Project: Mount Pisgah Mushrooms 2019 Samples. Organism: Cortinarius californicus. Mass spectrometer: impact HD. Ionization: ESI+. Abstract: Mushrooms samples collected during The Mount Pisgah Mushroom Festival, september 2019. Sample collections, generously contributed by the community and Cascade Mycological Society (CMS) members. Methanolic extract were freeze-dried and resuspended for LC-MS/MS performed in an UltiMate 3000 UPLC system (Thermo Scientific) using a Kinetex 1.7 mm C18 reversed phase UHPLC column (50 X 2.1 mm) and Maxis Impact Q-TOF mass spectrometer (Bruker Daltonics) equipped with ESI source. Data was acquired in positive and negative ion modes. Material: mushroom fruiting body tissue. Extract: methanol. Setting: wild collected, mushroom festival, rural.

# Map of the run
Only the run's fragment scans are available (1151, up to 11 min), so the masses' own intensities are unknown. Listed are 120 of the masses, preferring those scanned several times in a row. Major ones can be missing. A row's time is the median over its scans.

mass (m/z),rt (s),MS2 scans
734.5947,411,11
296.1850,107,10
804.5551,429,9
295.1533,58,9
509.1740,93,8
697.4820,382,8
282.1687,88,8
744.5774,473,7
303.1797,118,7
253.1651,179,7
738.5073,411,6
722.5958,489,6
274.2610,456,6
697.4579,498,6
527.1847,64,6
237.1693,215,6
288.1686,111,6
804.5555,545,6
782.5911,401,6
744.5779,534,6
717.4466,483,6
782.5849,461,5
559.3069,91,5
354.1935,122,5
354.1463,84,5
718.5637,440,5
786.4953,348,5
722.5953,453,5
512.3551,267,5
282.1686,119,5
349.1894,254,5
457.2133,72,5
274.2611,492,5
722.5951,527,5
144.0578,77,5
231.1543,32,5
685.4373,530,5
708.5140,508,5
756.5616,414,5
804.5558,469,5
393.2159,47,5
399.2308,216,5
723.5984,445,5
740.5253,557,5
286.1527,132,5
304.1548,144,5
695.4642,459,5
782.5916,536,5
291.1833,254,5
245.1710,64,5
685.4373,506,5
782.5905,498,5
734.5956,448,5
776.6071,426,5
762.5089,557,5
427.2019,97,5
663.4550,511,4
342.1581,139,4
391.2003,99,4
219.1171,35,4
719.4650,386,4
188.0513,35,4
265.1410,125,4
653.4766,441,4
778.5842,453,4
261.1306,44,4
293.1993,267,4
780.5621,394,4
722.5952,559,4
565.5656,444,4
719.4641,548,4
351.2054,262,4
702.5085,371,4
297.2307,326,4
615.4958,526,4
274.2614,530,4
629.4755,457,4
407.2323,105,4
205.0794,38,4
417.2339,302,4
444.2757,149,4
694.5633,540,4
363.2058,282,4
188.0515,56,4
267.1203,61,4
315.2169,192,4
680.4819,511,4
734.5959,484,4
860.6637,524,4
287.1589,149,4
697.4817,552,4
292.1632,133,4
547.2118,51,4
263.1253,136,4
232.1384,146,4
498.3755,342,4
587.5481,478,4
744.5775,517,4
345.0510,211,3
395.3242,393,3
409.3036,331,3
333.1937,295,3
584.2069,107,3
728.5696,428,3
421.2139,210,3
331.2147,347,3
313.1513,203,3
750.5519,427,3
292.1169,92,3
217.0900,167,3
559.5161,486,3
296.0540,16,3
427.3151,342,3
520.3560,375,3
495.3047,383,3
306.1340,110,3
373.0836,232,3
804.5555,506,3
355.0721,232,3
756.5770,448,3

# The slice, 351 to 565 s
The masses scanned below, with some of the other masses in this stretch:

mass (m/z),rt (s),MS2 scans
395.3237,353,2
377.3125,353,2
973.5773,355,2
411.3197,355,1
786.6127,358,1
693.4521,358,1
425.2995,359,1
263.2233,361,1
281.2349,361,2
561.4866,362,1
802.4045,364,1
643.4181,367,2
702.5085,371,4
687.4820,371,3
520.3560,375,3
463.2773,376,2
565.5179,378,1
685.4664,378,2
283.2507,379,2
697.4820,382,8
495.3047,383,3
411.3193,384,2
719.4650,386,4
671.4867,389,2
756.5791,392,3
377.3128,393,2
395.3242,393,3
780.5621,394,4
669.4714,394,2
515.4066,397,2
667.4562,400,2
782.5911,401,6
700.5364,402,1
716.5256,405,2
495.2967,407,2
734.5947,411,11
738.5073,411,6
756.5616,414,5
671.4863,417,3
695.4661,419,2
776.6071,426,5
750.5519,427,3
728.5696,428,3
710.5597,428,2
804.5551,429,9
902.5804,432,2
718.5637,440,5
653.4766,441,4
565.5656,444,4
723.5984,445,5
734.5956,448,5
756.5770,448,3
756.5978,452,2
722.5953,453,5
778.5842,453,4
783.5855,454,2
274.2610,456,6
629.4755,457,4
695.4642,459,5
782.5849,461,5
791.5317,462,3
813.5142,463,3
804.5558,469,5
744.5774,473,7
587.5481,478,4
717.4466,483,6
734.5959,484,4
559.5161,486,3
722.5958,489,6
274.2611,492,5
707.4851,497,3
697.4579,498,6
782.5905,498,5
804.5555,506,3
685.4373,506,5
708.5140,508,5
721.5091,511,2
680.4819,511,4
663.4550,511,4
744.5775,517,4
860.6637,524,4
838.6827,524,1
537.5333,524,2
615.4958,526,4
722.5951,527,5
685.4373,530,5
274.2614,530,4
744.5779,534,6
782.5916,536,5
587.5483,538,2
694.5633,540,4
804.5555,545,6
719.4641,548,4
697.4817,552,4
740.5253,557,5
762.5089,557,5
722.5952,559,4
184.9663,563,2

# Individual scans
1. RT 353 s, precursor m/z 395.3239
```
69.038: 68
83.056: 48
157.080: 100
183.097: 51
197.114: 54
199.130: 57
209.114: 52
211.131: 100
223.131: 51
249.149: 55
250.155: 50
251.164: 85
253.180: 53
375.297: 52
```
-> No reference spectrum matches. No formula scored well.

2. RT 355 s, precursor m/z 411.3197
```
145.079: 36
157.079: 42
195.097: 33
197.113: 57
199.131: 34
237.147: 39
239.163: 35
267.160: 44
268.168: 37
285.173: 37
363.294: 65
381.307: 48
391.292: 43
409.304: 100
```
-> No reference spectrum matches. No formula scored well. Neutral losses: CH2O to 381.307.

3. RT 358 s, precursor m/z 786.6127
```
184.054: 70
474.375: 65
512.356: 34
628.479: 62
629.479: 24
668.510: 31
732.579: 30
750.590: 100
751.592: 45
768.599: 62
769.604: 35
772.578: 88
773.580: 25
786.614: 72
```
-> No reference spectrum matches. No formula scored well. Neutral losses: H2O to 768.599, 2 H2O to 750.590, 3 H2O to 732.579.

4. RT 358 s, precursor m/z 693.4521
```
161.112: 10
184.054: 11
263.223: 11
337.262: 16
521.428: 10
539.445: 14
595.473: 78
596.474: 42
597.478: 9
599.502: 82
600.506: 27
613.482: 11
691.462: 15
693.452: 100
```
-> Tentative composition C39H66O8P+. This scan alone may not settle the call.

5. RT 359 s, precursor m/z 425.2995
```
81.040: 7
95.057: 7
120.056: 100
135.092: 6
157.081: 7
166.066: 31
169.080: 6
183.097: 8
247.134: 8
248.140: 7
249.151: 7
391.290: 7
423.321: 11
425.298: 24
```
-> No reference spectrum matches. No formula scored well. Fragments with one fitting formula: 135.092 C8H11N2+, 120.056 C6H6N3+.

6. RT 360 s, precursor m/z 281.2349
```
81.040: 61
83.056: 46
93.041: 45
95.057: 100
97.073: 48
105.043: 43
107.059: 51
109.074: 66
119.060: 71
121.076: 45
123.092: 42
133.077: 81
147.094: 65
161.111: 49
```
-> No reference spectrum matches. No formula scored well. Fragments with one fitting formula: 123.092 C7H11N2+, 121.076 C7H9N2+.

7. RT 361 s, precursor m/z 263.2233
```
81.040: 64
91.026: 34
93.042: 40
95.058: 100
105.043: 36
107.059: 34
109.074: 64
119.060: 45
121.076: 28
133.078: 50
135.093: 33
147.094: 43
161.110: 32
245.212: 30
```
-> Tentative composition C14H31O4+. Possibly formed in the source. Much of the strong signal is not assigned to this ion.

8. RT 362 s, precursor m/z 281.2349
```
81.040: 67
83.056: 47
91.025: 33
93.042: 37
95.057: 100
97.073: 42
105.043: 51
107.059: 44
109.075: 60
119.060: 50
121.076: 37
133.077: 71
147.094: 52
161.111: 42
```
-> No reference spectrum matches. No formula scored well. Fragments with one fitting formula: 121.076 C7H9N2+.

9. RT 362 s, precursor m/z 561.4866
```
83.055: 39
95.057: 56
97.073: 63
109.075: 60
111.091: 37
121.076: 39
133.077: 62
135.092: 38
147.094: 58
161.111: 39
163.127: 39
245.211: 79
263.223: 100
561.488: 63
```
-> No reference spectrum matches. No formula scored well. Fragments with one fitting formula: 121.076 C7H9N2+.

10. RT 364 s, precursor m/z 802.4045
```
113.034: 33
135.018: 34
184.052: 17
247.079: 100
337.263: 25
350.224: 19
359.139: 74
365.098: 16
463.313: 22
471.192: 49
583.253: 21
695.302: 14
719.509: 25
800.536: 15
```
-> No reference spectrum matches. No formula scored well. Fragments with one fitting formula: 113.034 C4H5N2O2+.

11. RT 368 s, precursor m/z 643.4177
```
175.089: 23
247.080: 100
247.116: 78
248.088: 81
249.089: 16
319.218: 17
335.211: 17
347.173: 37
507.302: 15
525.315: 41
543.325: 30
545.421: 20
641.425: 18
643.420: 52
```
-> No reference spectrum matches. No formula scored well.

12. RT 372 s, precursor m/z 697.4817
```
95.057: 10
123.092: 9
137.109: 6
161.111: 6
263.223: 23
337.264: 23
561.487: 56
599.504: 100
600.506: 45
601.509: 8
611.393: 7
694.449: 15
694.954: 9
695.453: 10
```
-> C39H70O8P+; most likely C39H69O8P as [M+H]+. No structure assigned. Estimated probability 0.90. Class: Glycerophospholipids.
Peak assignments:
561.487 C36H65O4+
599.504 C39H67O4+ loss of H3PO4

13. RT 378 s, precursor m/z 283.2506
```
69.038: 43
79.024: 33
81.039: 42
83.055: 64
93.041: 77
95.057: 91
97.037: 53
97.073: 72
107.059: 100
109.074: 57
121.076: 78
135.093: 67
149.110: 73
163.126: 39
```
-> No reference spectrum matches. No formula scored well.

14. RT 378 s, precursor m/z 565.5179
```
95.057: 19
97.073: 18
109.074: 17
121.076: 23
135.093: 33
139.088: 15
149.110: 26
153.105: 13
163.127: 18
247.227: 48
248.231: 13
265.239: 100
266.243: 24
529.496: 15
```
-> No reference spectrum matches. No formula scored well. Neutral losses: 2 H2O to 529.496. Fragments with one fitting formula: 121.076 C7H9N2+.

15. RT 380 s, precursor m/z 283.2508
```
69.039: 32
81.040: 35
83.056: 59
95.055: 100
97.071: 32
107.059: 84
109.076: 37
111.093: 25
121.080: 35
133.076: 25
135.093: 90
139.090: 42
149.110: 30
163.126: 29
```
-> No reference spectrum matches. No formula scored well. Fragments with one fitting formula: 109.076 C6H9N2+.

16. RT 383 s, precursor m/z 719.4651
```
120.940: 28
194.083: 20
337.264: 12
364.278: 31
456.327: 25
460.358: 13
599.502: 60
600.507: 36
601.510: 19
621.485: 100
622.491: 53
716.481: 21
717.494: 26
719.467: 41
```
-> Elutes with scan 12, and together they fit one molecule, C39H69O8P, as [M+H]+ there and [M+Na]+ here. A weak lead: PA 36:4, C39H69O8P, [M+Na]+. Estimated probability 0.50.
Peak assignments:
364.278 C26H36O+•
599.502 C37H68NaO4+
621.485 C39H66NaO4+ loss of H3PO4
622.491 C39H67NaO4+•
719.467 C39H69NaO8P+ (precursor)

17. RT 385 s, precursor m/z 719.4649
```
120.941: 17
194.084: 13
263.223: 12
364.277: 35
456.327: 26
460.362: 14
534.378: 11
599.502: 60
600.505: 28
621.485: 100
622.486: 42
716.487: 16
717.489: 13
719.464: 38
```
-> This mass peaks at the same time as that of scan 12, and the two masses fit one molecule, C39H69O8P, as [M+H]+ there and [M+Na]+ here. A weak lead: PA 36:4, C39H69O8P, [M+Na]+. Estimated probability 0.50.
Peak assignments:
263.223 C14H31O4+
364.277 C26H36O+•
599.502 C37H68NaO4+
621.485 C39H66NaO4+ loss of H3PO4
719.464 C39H69NaO8P+ (precursor)

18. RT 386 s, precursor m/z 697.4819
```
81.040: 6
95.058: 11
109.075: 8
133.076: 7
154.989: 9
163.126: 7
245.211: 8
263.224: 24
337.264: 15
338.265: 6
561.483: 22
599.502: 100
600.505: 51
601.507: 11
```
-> Appears at about the same time as scan 16, and the two masses fit one molecule, C39H69O8P, as [M+Na]+ there and [M+H]+ here. The ion is then C39H70O8P+.

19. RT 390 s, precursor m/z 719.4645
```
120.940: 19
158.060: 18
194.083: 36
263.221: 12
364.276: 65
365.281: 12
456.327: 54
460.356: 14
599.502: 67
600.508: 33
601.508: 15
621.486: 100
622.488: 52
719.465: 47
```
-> This mass peaks at the same time as that of scan 12, and together they fit one molecule, C39H69O8P, as [M+H]+ there and [M+Na]+ here. The ion is then C39H69NaO8P+.
Peak assignments:
263.221 C14H31O4+
364.276 C26H36O+•
460.356 C29H48O4+•
599.502 C37H68NaO4+
621.486 C39H66NaO4+ loss of H3PO4
719.465 C39H69NaO8P+ (precursor)

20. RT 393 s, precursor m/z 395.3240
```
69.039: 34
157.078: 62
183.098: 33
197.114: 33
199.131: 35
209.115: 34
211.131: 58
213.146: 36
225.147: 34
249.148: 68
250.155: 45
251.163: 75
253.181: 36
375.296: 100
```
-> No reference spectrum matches. No formula scored well.

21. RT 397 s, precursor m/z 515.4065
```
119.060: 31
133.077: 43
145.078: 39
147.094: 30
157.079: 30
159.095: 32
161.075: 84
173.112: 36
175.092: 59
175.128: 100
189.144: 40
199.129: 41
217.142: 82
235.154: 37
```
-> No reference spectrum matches. No formula scored well. Fragments with one fitting formula: 119.060 C7H7N2+.

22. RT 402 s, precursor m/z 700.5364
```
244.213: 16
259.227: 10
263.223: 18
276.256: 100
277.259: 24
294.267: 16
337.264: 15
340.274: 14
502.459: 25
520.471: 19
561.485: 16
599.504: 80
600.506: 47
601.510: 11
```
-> Tentative composition C39H74NO9+.

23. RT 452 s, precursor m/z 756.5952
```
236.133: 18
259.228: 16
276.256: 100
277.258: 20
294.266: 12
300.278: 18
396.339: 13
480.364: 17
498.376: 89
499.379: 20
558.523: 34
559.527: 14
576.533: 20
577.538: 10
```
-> Tentative composition C43H82NO9+. This scan alone may not settle the call.

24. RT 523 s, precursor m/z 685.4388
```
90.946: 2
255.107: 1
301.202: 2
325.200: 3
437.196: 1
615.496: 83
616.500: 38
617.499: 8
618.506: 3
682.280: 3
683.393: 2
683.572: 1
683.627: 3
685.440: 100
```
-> Tentative composition C42H63NaO4P+. Another ion of the same compound would help confirm this. Much of the strong signal is not assigned to this ion.

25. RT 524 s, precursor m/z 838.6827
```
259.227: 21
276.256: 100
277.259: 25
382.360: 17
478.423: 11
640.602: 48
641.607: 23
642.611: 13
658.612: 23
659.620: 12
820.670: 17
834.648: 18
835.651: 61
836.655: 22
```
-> Tentative composition C49H92NO9+.

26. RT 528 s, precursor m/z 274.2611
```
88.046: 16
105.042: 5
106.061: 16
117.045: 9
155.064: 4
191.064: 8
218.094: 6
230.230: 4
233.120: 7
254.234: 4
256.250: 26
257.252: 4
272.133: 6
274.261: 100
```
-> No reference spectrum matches. No formula scored well. Neutral losses: H2O to 256.250.

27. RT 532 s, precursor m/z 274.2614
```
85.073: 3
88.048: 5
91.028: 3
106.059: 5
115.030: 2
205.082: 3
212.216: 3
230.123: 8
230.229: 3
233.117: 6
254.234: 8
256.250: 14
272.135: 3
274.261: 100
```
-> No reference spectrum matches. No formula scored well. Neutral losses: H2O to 256.250.

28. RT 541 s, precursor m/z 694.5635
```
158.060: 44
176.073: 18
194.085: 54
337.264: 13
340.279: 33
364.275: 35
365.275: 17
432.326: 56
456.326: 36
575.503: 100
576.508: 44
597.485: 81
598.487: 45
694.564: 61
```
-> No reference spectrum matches. No formula scored well.

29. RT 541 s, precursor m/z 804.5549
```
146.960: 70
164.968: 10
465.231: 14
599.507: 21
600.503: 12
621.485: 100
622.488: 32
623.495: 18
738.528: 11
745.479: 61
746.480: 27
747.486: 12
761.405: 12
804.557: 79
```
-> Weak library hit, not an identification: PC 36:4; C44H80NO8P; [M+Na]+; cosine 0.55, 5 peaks. No formula scored well. Neutral losses: C3H9N to 745.479.

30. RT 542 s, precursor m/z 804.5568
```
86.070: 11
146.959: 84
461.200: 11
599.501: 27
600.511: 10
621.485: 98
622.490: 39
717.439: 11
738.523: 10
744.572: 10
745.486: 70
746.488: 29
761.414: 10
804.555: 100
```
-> Tentative composition C44H80NNaO8P+. This scan alone may not settle the call.

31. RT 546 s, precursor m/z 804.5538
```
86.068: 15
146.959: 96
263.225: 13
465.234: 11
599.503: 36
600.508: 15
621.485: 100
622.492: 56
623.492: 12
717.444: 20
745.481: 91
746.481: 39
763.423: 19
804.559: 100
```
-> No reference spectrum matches. No formula scored well. Neutral losses: C3H9N to 745.481.

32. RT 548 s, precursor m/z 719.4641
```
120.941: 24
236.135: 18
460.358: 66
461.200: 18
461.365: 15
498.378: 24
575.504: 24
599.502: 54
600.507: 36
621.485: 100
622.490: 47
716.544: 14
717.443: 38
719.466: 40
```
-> A weak lead: PA 36:4, C39H69O8P, [M+Na]+. Estimated probability 0.53.
Peak assignments:
461.365 C29H49O4+
599.502 C37H68NaO4+
621.485 C39H66NaO4+ loss of H3PO4
719.466 C39H69NaO8P+ (precursor)

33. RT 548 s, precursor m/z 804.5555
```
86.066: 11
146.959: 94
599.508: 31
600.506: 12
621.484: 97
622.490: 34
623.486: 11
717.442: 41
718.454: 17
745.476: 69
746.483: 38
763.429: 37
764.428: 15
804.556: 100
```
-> A weak lead: PC 36:4, C44H80NO8P, [M+Na]+. Estimated probability 0.65.
Peak assignments:
599.508 C42H65NO+•
600.506 C33H72NNaO4P+
718.454 C39H68NaO8P+•
745.476 C41H71NaO8P+ loss of C3H9N
746.483 C41H72NaO8P+•
804.556 C44H80NNaO8P+ (precursor)

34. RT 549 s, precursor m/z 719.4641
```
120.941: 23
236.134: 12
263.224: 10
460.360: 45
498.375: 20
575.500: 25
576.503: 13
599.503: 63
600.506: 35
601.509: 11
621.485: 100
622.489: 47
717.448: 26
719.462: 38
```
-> A weak lead: PA 36:4, C39H69O8P, [M+Na]+. Estimated probability 0.53.
Peak assignments:
599.503 C37H68NaO4+
621.485 C39H66NaO4+ loss of H3PO4
719.462 C39H69NaO8P+ (precursor)

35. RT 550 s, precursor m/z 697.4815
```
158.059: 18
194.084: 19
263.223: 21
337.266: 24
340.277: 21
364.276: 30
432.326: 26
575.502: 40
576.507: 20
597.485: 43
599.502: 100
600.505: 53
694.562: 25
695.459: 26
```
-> Comes out with scan 32, and together they fit one molecule, C39H69O8P, as [M+Na]+ there and [M+H]+ here. That would make the ion C39H70O8P+.
Peak assignments:
263.223 C14H31O4+
340.277 C24H36O+•
364.276 C26H36O+•
575.502 C37H67O4+
597.485 C39H65O4+
599.502 C39H67O4+ loss of H3PO4

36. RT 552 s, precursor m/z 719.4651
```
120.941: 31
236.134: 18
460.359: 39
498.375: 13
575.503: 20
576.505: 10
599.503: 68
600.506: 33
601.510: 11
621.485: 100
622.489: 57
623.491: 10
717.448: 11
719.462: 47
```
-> A weak lead: PA 36:4, C39H69O8P, [M+Na]+. Estimated probability 0.54.
Peak assignments:
599.503 C37H68NaO4+
621.485 C39H66NaO4+ loss of H3PO4
719.462 C39H69NaO8P+ (precursor)

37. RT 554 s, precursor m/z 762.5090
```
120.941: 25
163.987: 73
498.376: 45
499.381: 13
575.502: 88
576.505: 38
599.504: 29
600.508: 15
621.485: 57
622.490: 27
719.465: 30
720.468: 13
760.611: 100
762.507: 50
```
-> Ion formula C41H74NNaO8P+; adduct and structure open. Another ion of the same compound would help confirm this. Estimated probability 0.96.
Peak assignments:
621.485 C39H66NaO4+
719.465 C39H69NaO8P+ loss of C2H5N
762.507 C41H74NNaO8P+ (precursor)

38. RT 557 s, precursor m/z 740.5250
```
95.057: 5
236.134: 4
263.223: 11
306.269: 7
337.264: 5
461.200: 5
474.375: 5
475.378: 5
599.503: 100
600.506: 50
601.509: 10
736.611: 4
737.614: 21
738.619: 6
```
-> phosphatidylethanolamine; PE 36:4; C41H74NO8P; [M+H]+.
Peak assignments:
263.223 C14H31O4+
475.378 C30H51O4+
599.503 C39H67O4+

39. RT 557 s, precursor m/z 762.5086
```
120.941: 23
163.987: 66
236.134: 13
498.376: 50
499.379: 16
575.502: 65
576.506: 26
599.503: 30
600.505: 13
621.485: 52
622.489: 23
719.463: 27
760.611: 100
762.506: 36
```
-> Appears at about the same time as scan 38, and the two masses fit one molecule, C41H74NO8P, as [M+H]+ there and [M+Na]+ here. The ion is then C41H74NNaO8P+.
Peak assignments:
719.463 C39H69NaO8P+ loss of C2H5N
762.506 C41H74NNaO8P+ (precursor)

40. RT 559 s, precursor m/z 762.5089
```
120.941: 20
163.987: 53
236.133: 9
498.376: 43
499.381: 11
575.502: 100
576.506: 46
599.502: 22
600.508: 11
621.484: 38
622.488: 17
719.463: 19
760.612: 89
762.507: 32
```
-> Comes out with scan 38, and the two masses fit one molecule, C41H74NO8P, as [M+H]+ there and [M+Na]+ here. Likely the lipid PE 36:4 (C41H74NO8P, [M+Na]+). Another ion of the same compound would help confirm this. Estimated probability 0.81.
Peak assignments:
621.484 C39H66NaO4+
719.463 C39H69NaO8P+ loss of C2H5N
762.507 C41H74NNaO8P+ (precursor)

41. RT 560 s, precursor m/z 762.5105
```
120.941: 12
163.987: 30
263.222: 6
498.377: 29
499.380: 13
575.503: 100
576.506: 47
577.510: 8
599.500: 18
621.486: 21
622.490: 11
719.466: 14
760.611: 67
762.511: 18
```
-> Elutes with scan 38, and together they fit one molecule, C41H74NO8P, as [M+H]+ there and [M+Na]+ here. Likely the lipid PE 36:4 (C41H74NO8P, [M+Na]+). Another ion of the same compound would help confirm this. Estimated probability 0.84.
Peak assignments:
263.222 C14H31O4+
719.466 C39H69NaO8P+ loss of C2H5N
762.511 C41H74NNaO8P+ (precursor)

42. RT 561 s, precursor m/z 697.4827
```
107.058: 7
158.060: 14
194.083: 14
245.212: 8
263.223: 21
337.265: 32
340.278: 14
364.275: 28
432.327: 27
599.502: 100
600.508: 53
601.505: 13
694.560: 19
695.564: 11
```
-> This mass peaks at the same time as that of scan 32, and together they fit one molecule, C39H69O8P, as [M+Na]+ there and [M+H]+ here. Likely the lipid PA 36:4 (C39H69O8P, [M+H]+). Estimated probability 0.84.
Peak assignments:
245.212 C14H29O3+
599.502 C39H67O4+ loss of H3PO4
600.508 C39H68O4+•

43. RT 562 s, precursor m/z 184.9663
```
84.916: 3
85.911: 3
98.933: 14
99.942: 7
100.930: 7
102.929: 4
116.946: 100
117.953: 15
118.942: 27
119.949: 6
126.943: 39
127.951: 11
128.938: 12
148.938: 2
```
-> Likely inorganic or metal-containing ion. Estimated probability 0.80.

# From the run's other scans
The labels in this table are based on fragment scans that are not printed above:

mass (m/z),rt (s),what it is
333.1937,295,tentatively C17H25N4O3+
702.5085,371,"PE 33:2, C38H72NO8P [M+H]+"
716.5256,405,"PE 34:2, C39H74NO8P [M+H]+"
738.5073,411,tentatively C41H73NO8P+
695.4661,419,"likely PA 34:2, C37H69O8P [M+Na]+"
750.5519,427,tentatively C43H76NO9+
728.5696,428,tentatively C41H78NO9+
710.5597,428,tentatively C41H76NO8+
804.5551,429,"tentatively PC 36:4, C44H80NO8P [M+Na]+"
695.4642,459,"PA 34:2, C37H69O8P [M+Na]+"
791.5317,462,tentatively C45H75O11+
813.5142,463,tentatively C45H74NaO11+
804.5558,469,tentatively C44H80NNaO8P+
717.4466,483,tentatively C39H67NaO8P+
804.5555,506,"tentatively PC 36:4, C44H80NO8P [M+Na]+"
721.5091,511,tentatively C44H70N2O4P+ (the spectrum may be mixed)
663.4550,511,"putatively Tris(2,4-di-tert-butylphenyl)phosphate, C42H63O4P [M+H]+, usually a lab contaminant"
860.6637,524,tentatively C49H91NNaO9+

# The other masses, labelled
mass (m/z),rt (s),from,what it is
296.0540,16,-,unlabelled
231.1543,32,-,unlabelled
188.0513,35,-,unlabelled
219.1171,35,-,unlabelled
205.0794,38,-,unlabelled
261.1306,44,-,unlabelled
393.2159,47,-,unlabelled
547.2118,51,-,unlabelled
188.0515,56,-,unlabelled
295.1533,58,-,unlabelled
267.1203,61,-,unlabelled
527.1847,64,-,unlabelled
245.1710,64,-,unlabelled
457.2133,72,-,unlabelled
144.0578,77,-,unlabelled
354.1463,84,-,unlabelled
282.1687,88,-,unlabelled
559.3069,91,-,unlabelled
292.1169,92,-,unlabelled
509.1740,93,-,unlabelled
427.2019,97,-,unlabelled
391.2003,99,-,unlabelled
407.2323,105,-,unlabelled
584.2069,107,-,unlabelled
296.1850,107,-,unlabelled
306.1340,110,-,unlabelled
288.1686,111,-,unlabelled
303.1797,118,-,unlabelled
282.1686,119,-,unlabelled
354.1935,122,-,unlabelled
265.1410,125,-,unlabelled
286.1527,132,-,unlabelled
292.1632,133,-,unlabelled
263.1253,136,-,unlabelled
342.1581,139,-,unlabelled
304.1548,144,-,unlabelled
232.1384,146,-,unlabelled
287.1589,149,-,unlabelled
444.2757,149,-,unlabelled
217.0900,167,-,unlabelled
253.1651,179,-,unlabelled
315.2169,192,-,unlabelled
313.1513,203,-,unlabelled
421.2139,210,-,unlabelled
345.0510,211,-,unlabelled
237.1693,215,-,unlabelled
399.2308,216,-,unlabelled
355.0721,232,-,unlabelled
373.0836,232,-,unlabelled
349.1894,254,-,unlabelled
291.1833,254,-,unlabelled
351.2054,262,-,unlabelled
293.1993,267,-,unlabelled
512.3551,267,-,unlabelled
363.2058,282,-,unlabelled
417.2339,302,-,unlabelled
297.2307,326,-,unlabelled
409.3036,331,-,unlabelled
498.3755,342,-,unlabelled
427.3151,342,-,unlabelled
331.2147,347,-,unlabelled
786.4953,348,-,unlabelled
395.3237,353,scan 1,unlabelled
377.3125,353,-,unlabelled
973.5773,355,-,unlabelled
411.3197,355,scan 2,unlabelled
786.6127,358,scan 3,unlabelled
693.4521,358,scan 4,tentatively C39H66O8P+
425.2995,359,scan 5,unlabelled
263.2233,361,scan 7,tentatively C14H31O4+ (the spectrum may be mixed)
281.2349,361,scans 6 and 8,unlabelled
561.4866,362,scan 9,unlabelled
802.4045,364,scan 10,unlabelled
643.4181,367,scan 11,unlabelled
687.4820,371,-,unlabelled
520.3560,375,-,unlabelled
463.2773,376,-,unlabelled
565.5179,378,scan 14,unlabelled
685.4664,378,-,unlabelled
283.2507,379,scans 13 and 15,unlabelled
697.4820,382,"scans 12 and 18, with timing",probably [M+H]+ of the molecule that gives 719.4650 (tentatively PA 36:4)
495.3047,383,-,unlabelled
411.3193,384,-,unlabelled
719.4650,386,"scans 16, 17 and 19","tentatively PA 36:4, C39H69O8P [M+Na]+"
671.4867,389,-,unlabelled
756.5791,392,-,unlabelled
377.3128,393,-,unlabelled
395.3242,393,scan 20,unlabelled
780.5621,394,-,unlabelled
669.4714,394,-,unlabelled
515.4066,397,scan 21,unlabelled
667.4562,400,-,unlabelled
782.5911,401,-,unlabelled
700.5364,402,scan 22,tentatively C39H74NO9+
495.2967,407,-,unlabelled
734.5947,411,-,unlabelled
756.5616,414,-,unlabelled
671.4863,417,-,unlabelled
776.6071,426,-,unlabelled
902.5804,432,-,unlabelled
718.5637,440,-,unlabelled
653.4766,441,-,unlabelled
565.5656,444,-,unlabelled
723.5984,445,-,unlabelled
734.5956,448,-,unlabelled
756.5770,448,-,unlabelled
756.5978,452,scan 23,tentatively C43H82NO9+
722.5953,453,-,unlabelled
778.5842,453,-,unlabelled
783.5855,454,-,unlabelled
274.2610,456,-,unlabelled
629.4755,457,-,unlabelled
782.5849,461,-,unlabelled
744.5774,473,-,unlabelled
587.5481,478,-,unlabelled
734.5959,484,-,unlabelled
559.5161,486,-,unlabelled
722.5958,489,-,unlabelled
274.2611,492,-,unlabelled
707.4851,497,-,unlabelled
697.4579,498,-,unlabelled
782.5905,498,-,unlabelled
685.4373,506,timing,"probably [M+Na]+ of the molecule that gives 663.4550 (putatively Tris(2,4-di-tert-butylphenyl)phosphate), usually a lab contaminant"
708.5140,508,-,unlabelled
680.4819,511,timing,"probably [M+NH4]+ of the molecule that gives 663.4550 (putatively Tris(2,4-di-tert-butylphenyl)phosphate), usually a lab contaminant"
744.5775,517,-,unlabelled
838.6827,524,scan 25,tentatively C49H92NO9+
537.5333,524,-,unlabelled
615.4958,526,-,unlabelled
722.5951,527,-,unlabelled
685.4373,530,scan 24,tentatively C42H63NaO4P+ (the spectrum may be mixed)
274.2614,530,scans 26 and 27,unlabelled
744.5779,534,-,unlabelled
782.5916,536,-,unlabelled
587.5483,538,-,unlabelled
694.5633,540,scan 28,unlabelled
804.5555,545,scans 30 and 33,"tentatively PC 36:4, C44H80NO8P [M+Na]+"
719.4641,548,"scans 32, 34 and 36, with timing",probably [M+Na]+ of the molecule that gives 697.4817 (likely PA 36:4)
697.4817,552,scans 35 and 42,"likely PA 36:4, C39H69O8P [M+H]+"
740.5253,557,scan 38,"PE 36:4, C41H74NO8P [M+H]+"
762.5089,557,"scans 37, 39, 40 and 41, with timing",probably [M+Na]+ of the molecule that gives 740.5253 (PE 36:4)
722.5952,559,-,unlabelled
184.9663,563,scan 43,probably an inorganic or metal-containing ion

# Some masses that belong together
- At 386 s, 2 masses probably come from one molecule, tentatively PA 36:4 (C39H69O8P): 719.4650 [M+Na]+ and 697.4820 [M+H]+.
- At 511 s, 3 masses probably come from one molecule, putatively Tris(2,4-di-tert-butylphenyl)phosphate (C42H63O4P), usually a lab contaminant: 663.4550 [M+H]+, 685.4373 [M+Na]+ and 680.4819 [M+NH4]+.
- At 552 s, 2 masses probably come from one molecule, likely PA 36:4 (C39H69O8P): 697.4817 [M+H]+ and 719.4641 [M+Na]+.
- At 557 s, 2 masses probably come from one molecule, PE 36:4 (C41H74NO8P): 740.5253 [M+H]+ and 762.5089 [M+Na]+.